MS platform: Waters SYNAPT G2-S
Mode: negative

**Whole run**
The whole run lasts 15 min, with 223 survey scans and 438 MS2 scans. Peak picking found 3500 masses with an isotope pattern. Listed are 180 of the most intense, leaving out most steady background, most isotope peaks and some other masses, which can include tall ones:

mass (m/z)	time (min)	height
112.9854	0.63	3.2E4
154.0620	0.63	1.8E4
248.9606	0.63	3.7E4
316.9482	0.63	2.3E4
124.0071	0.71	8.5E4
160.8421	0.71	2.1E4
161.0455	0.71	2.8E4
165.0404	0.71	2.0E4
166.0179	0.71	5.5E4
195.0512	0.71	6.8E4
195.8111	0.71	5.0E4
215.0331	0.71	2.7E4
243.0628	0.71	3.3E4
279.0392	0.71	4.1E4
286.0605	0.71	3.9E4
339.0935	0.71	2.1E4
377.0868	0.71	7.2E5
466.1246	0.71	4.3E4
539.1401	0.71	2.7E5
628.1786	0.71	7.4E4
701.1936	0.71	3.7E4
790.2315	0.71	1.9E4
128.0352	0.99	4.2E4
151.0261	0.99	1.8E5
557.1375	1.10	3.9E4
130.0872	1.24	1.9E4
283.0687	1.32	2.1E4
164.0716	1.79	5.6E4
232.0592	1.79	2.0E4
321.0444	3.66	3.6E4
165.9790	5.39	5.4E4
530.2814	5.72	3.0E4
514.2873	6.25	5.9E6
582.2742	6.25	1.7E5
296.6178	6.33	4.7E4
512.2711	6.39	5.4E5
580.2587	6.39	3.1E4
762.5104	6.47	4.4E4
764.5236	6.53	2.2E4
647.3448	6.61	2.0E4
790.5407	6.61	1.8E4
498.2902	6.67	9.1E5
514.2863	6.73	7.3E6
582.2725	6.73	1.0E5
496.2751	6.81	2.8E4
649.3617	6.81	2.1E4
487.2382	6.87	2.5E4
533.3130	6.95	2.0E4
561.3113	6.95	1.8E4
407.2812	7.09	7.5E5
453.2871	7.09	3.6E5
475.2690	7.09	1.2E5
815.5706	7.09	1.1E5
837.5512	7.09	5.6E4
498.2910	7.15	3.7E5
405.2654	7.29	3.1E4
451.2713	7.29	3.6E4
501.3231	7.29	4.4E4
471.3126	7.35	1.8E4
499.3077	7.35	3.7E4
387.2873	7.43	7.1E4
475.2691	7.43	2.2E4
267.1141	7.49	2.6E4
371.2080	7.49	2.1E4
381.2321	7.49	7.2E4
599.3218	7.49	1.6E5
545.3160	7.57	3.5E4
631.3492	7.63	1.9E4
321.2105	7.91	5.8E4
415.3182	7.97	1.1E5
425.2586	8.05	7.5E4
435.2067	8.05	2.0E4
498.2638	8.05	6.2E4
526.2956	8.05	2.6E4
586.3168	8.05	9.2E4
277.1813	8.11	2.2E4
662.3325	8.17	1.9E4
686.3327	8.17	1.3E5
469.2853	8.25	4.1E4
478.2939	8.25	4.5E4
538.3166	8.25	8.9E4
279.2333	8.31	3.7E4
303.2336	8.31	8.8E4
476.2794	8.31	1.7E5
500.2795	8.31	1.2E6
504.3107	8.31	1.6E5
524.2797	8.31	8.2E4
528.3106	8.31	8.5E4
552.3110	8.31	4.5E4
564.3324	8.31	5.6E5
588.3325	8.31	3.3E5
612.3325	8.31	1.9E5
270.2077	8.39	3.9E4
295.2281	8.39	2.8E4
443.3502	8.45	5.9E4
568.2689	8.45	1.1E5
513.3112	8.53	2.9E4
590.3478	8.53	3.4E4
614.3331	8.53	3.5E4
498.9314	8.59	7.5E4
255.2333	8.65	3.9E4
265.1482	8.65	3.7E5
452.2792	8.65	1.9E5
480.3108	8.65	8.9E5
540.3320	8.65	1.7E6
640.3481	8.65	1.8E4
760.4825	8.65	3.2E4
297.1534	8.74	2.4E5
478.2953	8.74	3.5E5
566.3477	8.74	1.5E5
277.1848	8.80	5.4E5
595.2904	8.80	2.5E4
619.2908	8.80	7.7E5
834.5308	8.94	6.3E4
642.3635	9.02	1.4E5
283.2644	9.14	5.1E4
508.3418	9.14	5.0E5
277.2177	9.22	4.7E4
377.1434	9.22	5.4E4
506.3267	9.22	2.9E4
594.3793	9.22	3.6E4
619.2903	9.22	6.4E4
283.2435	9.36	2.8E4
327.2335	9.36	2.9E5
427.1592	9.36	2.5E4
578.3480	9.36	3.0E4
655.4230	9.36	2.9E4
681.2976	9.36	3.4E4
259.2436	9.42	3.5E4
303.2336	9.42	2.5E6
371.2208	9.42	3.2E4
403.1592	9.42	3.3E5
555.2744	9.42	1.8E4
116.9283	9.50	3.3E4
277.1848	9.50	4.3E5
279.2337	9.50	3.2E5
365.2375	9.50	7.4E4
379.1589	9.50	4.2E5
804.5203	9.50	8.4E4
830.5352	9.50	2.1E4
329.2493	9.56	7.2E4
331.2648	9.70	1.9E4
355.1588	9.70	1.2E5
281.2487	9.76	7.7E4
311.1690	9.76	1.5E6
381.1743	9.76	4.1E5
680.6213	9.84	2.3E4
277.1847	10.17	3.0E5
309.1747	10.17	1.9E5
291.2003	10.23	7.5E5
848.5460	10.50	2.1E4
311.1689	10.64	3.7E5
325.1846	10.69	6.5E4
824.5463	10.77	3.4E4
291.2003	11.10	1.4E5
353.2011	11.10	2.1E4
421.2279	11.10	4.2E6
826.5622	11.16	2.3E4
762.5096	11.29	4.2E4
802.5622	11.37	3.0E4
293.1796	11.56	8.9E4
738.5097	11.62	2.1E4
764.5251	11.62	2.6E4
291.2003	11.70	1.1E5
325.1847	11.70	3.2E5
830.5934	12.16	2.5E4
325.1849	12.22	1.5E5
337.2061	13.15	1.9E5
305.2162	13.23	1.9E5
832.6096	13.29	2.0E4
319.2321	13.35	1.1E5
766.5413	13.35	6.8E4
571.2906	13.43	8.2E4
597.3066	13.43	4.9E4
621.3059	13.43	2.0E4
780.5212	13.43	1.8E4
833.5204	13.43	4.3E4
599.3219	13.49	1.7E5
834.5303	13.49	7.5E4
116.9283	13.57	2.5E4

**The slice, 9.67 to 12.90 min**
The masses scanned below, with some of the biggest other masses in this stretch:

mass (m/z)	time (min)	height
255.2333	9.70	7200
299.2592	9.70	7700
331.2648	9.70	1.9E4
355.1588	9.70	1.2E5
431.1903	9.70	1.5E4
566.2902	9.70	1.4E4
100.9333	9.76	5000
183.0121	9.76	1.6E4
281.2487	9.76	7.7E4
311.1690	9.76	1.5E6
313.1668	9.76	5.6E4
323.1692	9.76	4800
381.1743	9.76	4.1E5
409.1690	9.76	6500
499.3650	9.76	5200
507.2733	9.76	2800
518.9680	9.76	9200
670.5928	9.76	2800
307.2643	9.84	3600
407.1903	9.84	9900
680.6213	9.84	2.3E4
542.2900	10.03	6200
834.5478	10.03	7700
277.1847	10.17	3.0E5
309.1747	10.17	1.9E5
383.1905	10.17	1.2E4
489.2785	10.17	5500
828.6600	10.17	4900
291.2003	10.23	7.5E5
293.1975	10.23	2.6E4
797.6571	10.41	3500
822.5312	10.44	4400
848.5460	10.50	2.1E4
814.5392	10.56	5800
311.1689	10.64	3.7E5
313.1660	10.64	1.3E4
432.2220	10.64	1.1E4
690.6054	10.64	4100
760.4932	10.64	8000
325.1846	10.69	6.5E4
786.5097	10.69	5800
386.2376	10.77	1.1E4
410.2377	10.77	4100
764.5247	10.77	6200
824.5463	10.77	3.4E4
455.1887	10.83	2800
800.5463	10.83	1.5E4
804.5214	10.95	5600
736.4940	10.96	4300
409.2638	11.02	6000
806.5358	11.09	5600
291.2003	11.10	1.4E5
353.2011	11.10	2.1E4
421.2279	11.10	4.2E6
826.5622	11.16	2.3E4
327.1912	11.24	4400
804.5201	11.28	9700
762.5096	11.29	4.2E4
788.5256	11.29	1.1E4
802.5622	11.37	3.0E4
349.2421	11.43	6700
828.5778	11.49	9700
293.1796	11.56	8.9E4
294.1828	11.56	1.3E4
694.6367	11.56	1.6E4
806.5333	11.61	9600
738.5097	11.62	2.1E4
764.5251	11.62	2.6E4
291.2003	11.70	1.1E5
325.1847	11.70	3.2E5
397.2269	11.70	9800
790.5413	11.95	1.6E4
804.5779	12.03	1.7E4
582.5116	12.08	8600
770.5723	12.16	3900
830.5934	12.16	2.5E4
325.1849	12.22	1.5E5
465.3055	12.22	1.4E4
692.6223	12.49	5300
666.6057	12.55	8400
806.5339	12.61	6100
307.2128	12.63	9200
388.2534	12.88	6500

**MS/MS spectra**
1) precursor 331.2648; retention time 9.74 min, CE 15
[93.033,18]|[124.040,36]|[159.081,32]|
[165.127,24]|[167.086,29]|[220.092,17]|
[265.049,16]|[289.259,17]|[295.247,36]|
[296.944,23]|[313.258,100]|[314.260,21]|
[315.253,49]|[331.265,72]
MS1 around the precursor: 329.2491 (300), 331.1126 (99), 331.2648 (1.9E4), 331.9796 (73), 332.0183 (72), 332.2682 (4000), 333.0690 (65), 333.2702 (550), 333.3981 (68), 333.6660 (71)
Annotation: Best ion formula, uncertain: C22H35O2-.

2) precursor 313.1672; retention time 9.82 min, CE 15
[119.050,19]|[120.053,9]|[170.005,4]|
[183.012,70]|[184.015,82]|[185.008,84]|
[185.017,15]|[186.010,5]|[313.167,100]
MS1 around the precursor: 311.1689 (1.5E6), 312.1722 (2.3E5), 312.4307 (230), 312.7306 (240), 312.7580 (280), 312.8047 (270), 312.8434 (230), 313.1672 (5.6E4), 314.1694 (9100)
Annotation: The ion is C17H27O3S-. The selected precursor is its M+2 isotope peak.

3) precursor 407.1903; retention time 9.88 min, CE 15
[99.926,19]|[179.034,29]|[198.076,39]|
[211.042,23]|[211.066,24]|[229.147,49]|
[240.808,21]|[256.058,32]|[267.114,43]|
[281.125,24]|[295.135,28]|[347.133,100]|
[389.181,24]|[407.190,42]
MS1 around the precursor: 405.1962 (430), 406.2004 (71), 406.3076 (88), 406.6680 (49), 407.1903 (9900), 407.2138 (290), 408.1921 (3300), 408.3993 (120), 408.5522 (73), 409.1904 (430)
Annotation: Ranked ion formulas (unconfirmed): C20H25F2N4O3-, score 0.63. The first would be C20H26F2N4O3 as [M-H]-. Under C20H25F2N4O3-: assigned ions: 389.181 C20H23F2N4O2-, 347.133 C17H17F2N4O2-, 267.114 C16H15N2O2-, 229.147 C10H18FN4O-, 211.066 C5H9F2N4O3-. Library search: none.

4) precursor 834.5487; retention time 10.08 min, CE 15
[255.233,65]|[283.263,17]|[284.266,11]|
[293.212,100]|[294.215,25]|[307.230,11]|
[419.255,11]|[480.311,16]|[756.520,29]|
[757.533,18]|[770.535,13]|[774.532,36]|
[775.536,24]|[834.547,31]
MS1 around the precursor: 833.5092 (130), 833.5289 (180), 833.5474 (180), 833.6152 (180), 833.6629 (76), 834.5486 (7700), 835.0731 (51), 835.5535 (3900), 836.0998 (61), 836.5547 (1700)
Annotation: Probably PC 34:2;O2, C42H80NO10P, as [M+HCOO]-. Confidence 0.87.
Peak formulas, by exact mass: 834.547 = C43H81NO12P- (precursor) | 775.536 = C41H78NO10P-• | 774.532 = C41H77NO10P- (C2H4O2 lost) | 770.535 = C42H77NO9P- (CH2O2 + H2O lost) | 756.520 = C41H75NO9P- (C2H6O3 lost) | 480.311 = C23H47NO7P- | 307.230 = C22H29N-• | 293.212 = C18H29O3- | 255.233 = C16H31O2-

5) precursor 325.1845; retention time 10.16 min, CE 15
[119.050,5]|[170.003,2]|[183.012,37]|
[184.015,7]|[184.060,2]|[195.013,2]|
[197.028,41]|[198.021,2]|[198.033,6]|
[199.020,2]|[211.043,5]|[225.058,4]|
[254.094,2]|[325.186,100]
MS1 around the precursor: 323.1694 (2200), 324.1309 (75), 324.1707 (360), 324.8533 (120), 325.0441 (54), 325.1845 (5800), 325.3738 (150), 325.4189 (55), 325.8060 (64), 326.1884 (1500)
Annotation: The ion is C18H29O3S-. This scan alone may not settle the call. Confidence 0.98.
Peak formulas, by exact mass: 325.186 = C18H29O3S- (precursor) | 211.043 = C10H11O3S- (C8H18 lost) | 197.028 = C9H9O3S- (C9H20 lost) | 183.012 = C8H7O3S- (C10H22 lost) | 119.050 = C8H7O-

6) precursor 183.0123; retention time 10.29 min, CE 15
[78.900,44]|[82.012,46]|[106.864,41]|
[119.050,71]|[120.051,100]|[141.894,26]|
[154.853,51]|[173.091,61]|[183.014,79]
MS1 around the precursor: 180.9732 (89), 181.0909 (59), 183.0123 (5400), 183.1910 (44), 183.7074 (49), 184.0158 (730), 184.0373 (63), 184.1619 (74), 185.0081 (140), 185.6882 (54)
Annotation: The ion is C8H7O3S-. May be an in-source fragment. Some main peaks are unassigned, so the spectrum may be mixed.

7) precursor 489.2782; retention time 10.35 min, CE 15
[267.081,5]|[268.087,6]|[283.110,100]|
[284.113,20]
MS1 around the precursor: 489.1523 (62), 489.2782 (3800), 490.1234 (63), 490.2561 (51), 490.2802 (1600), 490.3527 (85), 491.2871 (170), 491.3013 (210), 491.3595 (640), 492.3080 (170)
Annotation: Ion C28H42O5P-, likely [M-H]- of C28H43O5P; structure open. Confidence 0.77.
Peak formulas, by exact mass: 283.110 = C14H20O4P-

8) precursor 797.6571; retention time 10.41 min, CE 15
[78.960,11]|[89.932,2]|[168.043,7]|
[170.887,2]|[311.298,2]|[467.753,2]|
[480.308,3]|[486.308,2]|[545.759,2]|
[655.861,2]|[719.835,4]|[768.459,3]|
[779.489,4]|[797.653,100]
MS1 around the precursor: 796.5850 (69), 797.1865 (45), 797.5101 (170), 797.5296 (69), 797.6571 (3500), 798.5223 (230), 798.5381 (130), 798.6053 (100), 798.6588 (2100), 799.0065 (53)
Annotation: Best ion formula, uncertain: C46H90N2O6P-. This scan alone may not settle the call.

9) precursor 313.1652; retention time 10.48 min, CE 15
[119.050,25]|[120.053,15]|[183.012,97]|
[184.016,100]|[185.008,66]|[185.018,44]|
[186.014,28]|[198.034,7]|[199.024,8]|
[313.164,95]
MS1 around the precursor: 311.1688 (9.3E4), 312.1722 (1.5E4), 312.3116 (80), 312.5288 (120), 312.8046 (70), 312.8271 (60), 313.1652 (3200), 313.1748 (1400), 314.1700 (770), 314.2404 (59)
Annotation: Best ion formula, uncertain: C17H27O3S-. The selected precursor is its M+2 isotope peak.

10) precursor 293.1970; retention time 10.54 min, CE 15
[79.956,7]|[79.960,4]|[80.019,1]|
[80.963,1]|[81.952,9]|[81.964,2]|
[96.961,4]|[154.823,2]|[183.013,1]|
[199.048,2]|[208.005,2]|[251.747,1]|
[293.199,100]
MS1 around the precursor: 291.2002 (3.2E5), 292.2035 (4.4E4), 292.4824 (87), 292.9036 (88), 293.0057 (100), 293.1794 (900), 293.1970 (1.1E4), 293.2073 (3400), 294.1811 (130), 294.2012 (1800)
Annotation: The ion is C15H31O3S-. The selected precursor is its M+2 isotope peak.

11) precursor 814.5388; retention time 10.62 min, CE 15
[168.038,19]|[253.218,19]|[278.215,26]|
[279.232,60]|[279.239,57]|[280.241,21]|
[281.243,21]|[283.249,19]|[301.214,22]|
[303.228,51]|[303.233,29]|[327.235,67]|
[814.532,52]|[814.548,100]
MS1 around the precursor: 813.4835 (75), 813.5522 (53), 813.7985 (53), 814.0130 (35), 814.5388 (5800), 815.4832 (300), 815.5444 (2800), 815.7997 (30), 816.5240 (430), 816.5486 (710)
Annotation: Best ion formula, uncertain: C47H77NO8P-. This scan alone may not settle the call.

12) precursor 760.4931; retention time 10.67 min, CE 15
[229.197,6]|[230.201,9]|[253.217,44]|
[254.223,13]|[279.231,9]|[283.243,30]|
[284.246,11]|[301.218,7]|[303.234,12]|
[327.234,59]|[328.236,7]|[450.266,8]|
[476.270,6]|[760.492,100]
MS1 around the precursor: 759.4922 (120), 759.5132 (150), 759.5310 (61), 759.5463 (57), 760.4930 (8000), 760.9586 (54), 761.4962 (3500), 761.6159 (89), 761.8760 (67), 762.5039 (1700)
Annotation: Lipid PE 38:7 (C43H72NO8P, [M-H]-); chains and positions are not fixed. Confidence 0.91.
Peak formulas, by exact mass: 760.492 = C43H71NO8P- (precursor) | 450.266 = C28H36NO4- | 327.234 = C22H31O2- | 303.234 = C20H31O2- | 301.218 = C20H29O2- | 283.243 = C21H31- | 253.217 = C16H29O2- | 229.197 = C17H25-

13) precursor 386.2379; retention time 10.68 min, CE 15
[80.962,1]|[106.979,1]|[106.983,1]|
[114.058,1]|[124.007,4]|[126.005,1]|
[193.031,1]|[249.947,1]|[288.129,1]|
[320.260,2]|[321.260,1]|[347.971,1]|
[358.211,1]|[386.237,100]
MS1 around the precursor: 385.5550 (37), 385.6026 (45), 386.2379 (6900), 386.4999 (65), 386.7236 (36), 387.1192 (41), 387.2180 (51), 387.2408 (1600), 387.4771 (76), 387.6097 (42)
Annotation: Probably FA 18:2 amide of taurine, C20H37NO4S, as [M-H]-.

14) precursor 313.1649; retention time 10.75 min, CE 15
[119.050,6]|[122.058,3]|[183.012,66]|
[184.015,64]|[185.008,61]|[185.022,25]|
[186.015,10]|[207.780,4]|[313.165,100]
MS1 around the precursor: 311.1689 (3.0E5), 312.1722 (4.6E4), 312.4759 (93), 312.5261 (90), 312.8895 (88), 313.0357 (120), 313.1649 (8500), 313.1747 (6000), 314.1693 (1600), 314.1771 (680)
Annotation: Best ion formula, uncertain: C17H27O3S-. The selected precursor is its M+2 isotope peak.

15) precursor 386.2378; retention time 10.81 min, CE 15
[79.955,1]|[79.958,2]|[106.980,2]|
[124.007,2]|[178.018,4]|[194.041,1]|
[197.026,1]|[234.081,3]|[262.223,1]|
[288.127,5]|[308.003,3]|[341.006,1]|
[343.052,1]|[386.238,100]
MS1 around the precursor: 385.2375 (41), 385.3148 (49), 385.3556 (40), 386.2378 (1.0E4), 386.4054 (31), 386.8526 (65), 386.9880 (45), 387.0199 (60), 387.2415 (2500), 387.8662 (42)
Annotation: Tentatively the lipid FA 18:2 amide of taurine (C20H37NO4S, [M-H]-). This scan alone may not settle the call. Confidence 0.68.
Peak formulas, by exact mass: 386.238 = C20H36NO4S- (precursor) | 288.127 = C13H22NO4S- (C7H14 lost) | 234.081 = C9H16NO4S- (C11H20 lost) | 194.041 = C10H10O2S-• | 178.018 = C5H8NO4S- | 124.007 = C2H6NO3S-

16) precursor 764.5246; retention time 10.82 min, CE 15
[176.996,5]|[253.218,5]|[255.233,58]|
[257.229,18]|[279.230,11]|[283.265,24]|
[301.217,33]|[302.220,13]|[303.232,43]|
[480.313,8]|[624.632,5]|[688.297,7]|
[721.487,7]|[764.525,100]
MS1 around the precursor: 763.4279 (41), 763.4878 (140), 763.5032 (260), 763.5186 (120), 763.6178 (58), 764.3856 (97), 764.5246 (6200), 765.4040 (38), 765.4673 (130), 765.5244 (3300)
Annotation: Ion C43H75NO8P-, likely [M-H]- of C43H76NO8P; structure open. Confidence 0.96. Class: Glycerophospholipids.
Peak formulas, by exact mass: 764.525 = C43H75NO8P- (precursor) | 301.217 = C20H29O2- | 283.265 = C18H35O2- | 257.229 = C19H29- | 255.233 = C16H31O2- | 253.218 = C16H29O2- | 176.996 = C5H6O5P-

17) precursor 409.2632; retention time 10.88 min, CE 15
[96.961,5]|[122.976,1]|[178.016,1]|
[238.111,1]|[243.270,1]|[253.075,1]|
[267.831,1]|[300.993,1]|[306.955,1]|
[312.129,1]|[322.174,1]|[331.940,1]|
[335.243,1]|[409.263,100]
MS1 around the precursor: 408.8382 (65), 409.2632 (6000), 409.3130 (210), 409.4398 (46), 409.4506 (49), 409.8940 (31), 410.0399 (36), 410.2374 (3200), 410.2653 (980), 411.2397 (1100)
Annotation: Best ion formula, uncertain: C20H41O6S-.

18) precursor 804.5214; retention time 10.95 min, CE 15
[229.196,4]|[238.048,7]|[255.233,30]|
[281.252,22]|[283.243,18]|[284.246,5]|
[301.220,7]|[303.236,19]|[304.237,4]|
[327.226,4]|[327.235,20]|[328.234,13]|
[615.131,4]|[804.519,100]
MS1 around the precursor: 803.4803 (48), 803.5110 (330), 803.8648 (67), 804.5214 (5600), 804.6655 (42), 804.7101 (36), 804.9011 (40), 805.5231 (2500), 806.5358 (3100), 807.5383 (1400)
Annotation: Best ion formula, uncertain: C45H75NO9P-. This scan alone may not settle the call.

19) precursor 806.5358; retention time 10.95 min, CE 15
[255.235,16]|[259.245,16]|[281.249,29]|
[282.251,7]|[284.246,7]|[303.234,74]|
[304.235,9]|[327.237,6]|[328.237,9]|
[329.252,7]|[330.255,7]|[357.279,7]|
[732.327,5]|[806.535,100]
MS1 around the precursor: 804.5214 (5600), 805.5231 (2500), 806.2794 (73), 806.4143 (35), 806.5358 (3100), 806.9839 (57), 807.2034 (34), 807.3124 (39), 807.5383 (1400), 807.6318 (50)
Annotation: Best ion formula, uncertain: C45H77NO9P-. Another ion of the same compound would help confirm this. Confidence 0.67.
Peak formulas, by exact mass: 806.535 = C45H77NO9P- (precursor) | 357.279 = C24H37O2- | 303.234 = C20H31O2- | 281.249 = C18H33O2-

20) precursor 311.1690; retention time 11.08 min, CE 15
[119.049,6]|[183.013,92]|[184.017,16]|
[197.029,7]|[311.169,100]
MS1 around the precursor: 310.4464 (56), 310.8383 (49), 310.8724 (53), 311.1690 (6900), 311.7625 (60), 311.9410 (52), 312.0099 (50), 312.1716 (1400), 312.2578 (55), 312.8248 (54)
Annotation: Ion C17H27O3S-, likely [M-H]- of C17H28O3S; structure open. This scan alone may not settle the call. Confidence 0.93.
Candidates for C17H28O3S [M-H]-, with the chance of each: 4-undecan-3-ylbenzenesulfonic acid, CCCCCCCCC(CC)c1ccc(S(=O)(=O)O)cc1: 13% | 4-undecan-2-ylbenzenesulfonic acid, CCCCCCCCCC(C)c1ccc(S(=O)(=O)O)cc1: 7% | C11-LAS, CCCCCCC(CCCC)c1ccc(S(=O)(=O)O)cc1: 3% | not listed: 77%
Peak formulas, by exact mass: 311.169 = C17H27O3S- (precursor) | 183.013 = C8H7O3S- (C9H20 lost) | 119.049 = C8H7O- (C9H20O2S lost)

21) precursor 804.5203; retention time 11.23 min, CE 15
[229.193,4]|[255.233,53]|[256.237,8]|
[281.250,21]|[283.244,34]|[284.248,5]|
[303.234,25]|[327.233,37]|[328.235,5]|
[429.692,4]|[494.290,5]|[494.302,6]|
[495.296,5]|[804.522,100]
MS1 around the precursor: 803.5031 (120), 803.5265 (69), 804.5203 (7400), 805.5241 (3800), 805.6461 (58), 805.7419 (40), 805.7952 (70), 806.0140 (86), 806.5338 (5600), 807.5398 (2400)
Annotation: Ion C45H75NO9P-, likely [M-H]- of C45H76NO9P; structure open. Confidence 0.79. Class: Glycerophospholipids.
Candidates for C45H76NO9P [M-H]-, with the chance of each: CCC=CCC=CCC=CCC=CCC=CCC=CCCC(=O)OC(COC(=O)CCCCCCCCCCCCCCC)COP(=O)(O)OCC(N)C(C)=O: 26% | CCC=CCC=CCC=CCC=CCC=CCC=CCCC(=O)OC(COC(=O)CCCCCCCCCCCCCCC)COP(=O)(O)OCCNC(C)=O (in silico): 7% | not listed: 67%
Peak formulas, by exact mass: 804.522 = C45H75NO9P- (precursor) | 327.233 = C22H31O2- | 303.234 = C20H31O2- | 283.244 = C21H31- | 281.250 = C18H33O2- | 255.233 = C16H31O2-

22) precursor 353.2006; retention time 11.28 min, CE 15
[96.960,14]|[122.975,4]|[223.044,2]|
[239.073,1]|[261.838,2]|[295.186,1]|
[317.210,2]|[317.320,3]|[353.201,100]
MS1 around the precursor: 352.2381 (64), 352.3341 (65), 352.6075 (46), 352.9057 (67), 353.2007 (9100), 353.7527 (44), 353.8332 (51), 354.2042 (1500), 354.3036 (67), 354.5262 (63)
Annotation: Best ion formula, uncertain: C16H33O6S-. Confidence 0.71.
Candidates for C16H34O6S [M-H]-, with the chance of each: 2-(2-dodecoxyethoxy)ethyl hydrogen sulfate, CCCCCCCCCCCCOCCOCCOS(=O)(=O)O: 11% | 1-(1-dodecoxyethoxy)ethyl hydrogen sulfate, CCCCCCCCCCCCOC(C)OC(C)OS(=O)(=O)O: 4% | not listed: 85%
Peak formulas, by exact mass: 353.201 = C16H33O6S- (precursor) | 122.975 = C2H3O4S- | 96.960 = HO4S-

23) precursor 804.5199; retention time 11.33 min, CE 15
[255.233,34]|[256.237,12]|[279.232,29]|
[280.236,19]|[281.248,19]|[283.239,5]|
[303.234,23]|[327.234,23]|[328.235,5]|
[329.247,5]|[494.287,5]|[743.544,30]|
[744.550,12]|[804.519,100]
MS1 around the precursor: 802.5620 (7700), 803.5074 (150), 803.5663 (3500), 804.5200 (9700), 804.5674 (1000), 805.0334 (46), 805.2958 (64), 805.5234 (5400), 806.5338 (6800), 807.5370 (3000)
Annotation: Best ion formula, uncertain: C45H75NO9P-. Confidence 0.56.
Peak formulas, by exact mass: 804.519 = C45H75NO9P- (precursor) | 327.234 = C22H31O2- | 303.234 = C20H31O2- | 281.248 = C18H33O2- | 279.232 = C18H31O2- | 255.233 = C16H31O2-

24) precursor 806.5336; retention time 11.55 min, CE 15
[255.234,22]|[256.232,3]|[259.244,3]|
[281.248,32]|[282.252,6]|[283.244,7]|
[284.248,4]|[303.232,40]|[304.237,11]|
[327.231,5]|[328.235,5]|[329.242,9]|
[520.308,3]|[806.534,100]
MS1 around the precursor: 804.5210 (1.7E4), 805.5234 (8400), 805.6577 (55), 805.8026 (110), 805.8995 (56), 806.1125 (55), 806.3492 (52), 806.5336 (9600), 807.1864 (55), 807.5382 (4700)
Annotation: No formula scored well. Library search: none. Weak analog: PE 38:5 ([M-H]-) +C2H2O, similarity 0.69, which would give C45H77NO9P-.

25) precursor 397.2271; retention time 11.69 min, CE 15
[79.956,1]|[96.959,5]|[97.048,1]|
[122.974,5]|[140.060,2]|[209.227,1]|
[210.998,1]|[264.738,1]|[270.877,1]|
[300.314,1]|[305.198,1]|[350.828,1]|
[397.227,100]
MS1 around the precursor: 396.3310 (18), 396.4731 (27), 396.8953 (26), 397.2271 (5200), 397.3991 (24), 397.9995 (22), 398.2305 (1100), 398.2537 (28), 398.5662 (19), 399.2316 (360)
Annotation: Best ion formula, uncertain: C18H37O7S-.

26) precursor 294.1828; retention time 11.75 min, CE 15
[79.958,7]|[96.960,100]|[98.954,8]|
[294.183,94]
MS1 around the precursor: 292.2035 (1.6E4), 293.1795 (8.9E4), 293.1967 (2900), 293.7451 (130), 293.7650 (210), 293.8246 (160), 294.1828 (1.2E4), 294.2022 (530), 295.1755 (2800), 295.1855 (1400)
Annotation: Likely inorganic or metal-containing ion. Confidence 0.80.

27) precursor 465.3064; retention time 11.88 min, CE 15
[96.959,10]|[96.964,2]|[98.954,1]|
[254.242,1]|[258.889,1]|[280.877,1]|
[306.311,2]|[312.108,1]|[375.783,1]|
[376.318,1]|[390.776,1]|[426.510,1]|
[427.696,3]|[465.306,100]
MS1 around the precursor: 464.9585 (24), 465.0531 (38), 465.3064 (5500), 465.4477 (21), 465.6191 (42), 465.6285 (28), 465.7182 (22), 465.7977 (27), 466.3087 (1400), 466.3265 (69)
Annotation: [M-H]- of C27H46O4S; a weak lead is cholesterol sulfate, CC(C)CCCC(C)C1CCC2C3CC=C4CC(OS(=O)(=O)O)CCC4(C)C3CCC12C or something close to it.

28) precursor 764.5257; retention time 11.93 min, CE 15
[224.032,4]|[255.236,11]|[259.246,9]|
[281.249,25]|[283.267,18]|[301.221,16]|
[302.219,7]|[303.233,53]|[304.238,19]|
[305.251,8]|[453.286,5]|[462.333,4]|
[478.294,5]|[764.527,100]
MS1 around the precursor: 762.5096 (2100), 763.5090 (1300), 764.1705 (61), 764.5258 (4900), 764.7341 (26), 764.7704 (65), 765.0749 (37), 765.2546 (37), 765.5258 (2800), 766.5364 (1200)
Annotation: The ion is C43H75NO8P-. This scan alone may not settle the call.

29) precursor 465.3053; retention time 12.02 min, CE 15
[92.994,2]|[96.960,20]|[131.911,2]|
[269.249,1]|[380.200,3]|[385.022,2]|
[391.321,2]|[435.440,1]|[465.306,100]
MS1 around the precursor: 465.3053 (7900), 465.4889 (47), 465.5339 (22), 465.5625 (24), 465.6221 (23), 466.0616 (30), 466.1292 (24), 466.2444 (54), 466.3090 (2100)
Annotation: [M-H]- of C27H46O4S; a weak lead is cholesterol sulfate, CC(C)CCCC(C)C1CCC2C3CC=C4CC(OS(=O)(=O)O)CCC4(C)C3CCC12C or something close to it. Confidence 0.66.
Candidates for C27H46O4S [M-H]-, with the chance of each: cholesterol sulfate, CC(C)CCCC(C)C1CCC2C3CC=C4CC(OS(=O)(=O)O)CCC4(C)C3CCC12C: 48% | CC(CCC(C)(C)C)C1CCC2C3CC=C4CC(OS(=O)(=O)O)CCC4(C)C3CCC12C: 7% | 5a-cholest-7-en-3b-ol sulfate, CC(C)CCCC(C)C1CCC2C3=CCC4CC(OS(=O)(=O)O)CCC4(C)C3CCC21C: 5% | not listed: 40%
Peak formulas, by exact mass: 465.306 = C27H45O4S- (precursor) | 391.321 = C25H43O3- (C2H2OS lost) | 269.249 = C17H33O2- (C10H12O2S lost) | 96.960 = HO4S-

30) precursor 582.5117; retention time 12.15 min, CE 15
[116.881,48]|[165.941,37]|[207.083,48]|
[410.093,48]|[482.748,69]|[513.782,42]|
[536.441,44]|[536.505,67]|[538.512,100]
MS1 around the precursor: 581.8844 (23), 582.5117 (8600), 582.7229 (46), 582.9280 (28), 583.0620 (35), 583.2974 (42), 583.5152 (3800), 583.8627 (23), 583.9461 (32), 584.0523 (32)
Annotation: Best ion formula, uncertain: C35H68NO5-. Some main peaks are unassigned, so the spectrum may be mixed.

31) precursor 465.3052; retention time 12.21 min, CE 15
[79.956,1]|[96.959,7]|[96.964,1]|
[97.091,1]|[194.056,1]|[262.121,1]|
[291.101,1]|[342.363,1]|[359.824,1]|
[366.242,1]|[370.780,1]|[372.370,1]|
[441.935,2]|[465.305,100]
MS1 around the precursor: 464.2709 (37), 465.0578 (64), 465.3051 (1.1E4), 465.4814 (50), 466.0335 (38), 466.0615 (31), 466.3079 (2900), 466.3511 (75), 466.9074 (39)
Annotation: Best ion formula, uncertain: C27H45O4S-. This scan alone may not settle the call.

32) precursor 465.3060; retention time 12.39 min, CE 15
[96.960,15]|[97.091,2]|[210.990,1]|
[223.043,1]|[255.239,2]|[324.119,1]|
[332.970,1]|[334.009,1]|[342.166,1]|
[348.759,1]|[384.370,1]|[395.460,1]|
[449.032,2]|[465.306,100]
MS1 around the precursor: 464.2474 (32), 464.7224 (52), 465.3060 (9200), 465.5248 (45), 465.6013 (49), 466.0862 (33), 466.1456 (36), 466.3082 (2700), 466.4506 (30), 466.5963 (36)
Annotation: [M-H]- of C27H46O4S; a weak lead is cholesterol sulfate, CC(C)CCCC(C)C1CCC2C3CC=C4CC(OS(=O)(=O)O)CCC4(C)C3CCC12C or something close to it. Confidence 0.55.
Candidates for C27H46O4S [M-H]-, with the chance of each: cholesterol sulfate, CC(C)CCCC(C)C1CCC2C3CC=C4CC(OS(=O)(=O)O)CCC4(C)C3CCC12C: 31% | 5a-cholest-7-en-3b-ol sulfate, CC(C)CCCC(C)C1CCC2C3=CCC4CC(OS(=O)(=O)O)CCC4(C)C3CCC21C: 6% | CC(C)CCCC(C)C1CCC2C3CC=C4C(OS(=O)(=O)O)CCCC4(C)C3CCC12C: 4% | not listed: 59%
Peak formulas, by exact mass: 465.306 = C27H45O4S- (precursor) | 96.960 = HO4S-

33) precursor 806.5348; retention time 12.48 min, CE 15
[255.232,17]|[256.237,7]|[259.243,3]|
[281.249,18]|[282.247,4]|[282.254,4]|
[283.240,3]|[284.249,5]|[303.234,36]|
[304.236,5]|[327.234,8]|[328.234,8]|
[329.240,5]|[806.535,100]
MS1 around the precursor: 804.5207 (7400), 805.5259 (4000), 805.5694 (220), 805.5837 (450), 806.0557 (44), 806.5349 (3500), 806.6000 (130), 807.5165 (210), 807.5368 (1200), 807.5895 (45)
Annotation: No formula scored well. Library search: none. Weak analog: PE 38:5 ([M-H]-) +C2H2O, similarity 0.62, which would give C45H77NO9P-.

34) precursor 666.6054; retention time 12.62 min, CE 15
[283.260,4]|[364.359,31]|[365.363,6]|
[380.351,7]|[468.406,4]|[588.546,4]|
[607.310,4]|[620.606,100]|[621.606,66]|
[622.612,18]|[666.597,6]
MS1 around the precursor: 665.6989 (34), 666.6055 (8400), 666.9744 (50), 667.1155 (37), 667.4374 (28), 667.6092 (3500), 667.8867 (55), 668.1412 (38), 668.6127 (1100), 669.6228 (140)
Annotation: The ion is C41H80NO5-. This scan alone may not settle the call.

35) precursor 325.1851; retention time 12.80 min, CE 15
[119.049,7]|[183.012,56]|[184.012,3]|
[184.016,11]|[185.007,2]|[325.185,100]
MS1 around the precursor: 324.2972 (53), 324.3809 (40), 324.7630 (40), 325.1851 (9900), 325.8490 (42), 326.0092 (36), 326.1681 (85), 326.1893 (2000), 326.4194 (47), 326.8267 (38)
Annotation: Ion C18H29O3S-, likely [M-H]- of C18H30O3S; structure open. This scan alone may not settle the call. Confidence 0.93.
Candidates for C18H30O3S [M-H]-, with the chance of each: 4-dodecan-6-ylbenzenesulfonic acid, CCCCCCC(CCCCC)c1ccc(S(=O)(=O)O)cc1: 21% | 4-dodecan-3-ylbenzenesulfonic acid, CCCCCCCCCC(CC)c1ccc(S(=O)(=O)O)cc1: 12% | 4-dodecan-5-ylbenzenesulfonic acid, CCCCCCCC(CCCC)c1ccc(S(=O)(=O)O)cc1: 10% | Dodecylbenzenesulfonic acid, CCCCCCCCCCCCc1ccc(S(=O)(=O)O)cc1: 4% | 4-dodecan-4-ylbenzenesulfonic acid, CCCCCCCCC(CCC)c1ccc(S(=O)(=O)O)cc1: 3% | not listed: 50%
Peak formulas, by exact mass: 325.185 = C18H29O3S- (precursor) | 183.012 = C8H7O3S- (C10H22 lost)

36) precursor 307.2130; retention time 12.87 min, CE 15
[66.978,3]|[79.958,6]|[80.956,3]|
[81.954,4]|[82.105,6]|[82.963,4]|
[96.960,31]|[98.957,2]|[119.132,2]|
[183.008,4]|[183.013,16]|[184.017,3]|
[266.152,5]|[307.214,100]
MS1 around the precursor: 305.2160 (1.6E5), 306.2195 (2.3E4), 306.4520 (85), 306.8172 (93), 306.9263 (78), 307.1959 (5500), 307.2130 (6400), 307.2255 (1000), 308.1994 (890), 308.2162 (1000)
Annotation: Best ion formula, uncertain: C16H33O3S-. The selected precursor is its M+2 isotope peak. The spectrum may be mixed.

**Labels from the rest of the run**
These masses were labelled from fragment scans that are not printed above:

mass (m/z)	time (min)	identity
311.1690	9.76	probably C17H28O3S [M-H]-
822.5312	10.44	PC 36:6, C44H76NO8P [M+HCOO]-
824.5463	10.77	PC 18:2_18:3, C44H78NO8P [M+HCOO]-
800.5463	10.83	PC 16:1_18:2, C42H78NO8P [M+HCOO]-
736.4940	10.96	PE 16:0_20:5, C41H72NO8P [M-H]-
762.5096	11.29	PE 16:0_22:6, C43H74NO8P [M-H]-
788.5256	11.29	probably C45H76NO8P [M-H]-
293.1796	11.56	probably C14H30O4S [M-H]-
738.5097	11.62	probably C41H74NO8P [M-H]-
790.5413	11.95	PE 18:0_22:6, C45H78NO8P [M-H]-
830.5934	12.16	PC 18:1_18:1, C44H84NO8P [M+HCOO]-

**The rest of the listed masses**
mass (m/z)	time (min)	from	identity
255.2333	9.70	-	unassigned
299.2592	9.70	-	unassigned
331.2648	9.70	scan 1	tentatively C22H35O2-
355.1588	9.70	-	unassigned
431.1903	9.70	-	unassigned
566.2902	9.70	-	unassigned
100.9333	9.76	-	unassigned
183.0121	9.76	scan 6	probably C8H7O3S- (the spectrum may be mixed)
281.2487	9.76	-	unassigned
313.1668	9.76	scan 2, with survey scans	probably an isotope peak of 311.1690
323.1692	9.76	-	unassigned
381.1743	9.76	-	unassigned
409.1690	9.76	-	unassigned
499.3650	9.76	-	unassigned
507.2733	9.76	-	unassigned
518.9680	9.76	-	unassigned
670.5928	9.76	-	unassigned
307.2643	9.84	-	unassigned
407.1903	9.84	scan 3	unassigned
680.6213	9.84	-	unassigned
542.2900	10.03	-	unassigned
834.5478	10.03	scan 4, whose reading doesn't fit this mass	unassigned
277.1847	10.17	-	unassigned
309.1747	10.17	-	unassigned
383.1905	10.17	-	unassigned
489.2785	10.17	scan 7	probably C28H43O5P [M-H]-
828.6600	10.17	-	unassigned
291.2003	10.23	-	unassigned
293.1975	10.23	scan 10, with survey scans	probably an isotope peak of 291.2003
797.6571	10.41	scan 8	tentatively C46H90N2O6P-
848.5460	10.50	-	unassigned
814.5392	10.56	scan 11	tentatively C47H77NO8P-
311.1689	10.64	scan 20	probably C17H28O3S [M-H]-
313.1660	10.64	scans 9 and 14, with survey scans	probably an isotope peak of 311.1689
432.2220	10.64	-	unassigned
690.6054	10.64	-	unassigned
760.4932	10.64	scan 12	PE 38:7, C43H72NO8P [M-H]-
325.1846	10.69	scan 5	probably C18H29O3S-
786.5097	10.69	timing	probably [M+Na-2H]- of the molecule that gives 764.5247 (C43H76NO8P)
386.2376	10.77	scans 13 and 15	likely FA 18:2 amide of taurine, C20H37NO4S [M-H]-
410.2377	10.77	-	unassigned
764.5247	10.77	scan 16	probably C43H76NO8P [M-H]-
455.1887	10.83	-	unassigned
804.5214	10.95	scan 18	tentatively C45H75NO9P-
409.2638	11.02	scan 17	tentatively C20H41O6S-
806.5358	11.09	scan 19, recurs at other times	tentatively C45H77NO9P- (perhaps background, or a peak's tail)
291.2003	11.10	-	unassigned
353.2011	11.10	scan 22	tentatively C16H33O6S-
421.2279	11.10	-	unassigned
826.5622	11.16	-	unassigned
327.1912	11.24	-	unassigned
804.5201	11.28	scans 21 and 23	probably C45H76NO9P [M-H]-
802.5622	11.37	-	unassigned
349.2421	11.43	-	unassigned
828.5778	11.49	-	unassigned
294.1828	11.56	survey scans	probably an isotope peak of 293.1796
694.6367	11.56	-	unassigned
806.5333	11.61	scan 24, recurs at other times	unassigned (perhaps background, or a peak's tail)
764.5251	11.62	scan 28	probably C43H75NO8P-
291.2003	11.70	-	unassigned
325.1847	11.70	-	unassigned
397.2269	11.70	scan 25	tentatively C18H37O7S-
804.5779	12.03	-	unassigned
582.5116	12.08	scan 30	tentatively C35H68NO5- (the spectrum may be mixed)
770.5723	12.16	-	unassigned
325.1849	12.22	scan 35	probably C18H30O3S [M-H]-
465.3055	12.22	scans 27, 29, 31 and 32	tentatively cholesterol sulfate or an isomer, C27H46O4S [M-H]-
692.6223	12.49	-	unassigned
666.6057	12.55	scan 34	probably C41H80NO5-
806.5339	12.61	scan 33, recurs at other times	unassigned (perhaps background, or a peak's tail)
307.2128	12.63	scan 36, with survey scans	probably an isotope peak of 305.2162
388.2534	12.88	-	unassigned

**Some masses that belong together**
- At 10.77 min, 2 masses probably come from one molecule, C43H76NO8P: 764.5247 [M-H]- and 786.5097 [M+Na-2H]-.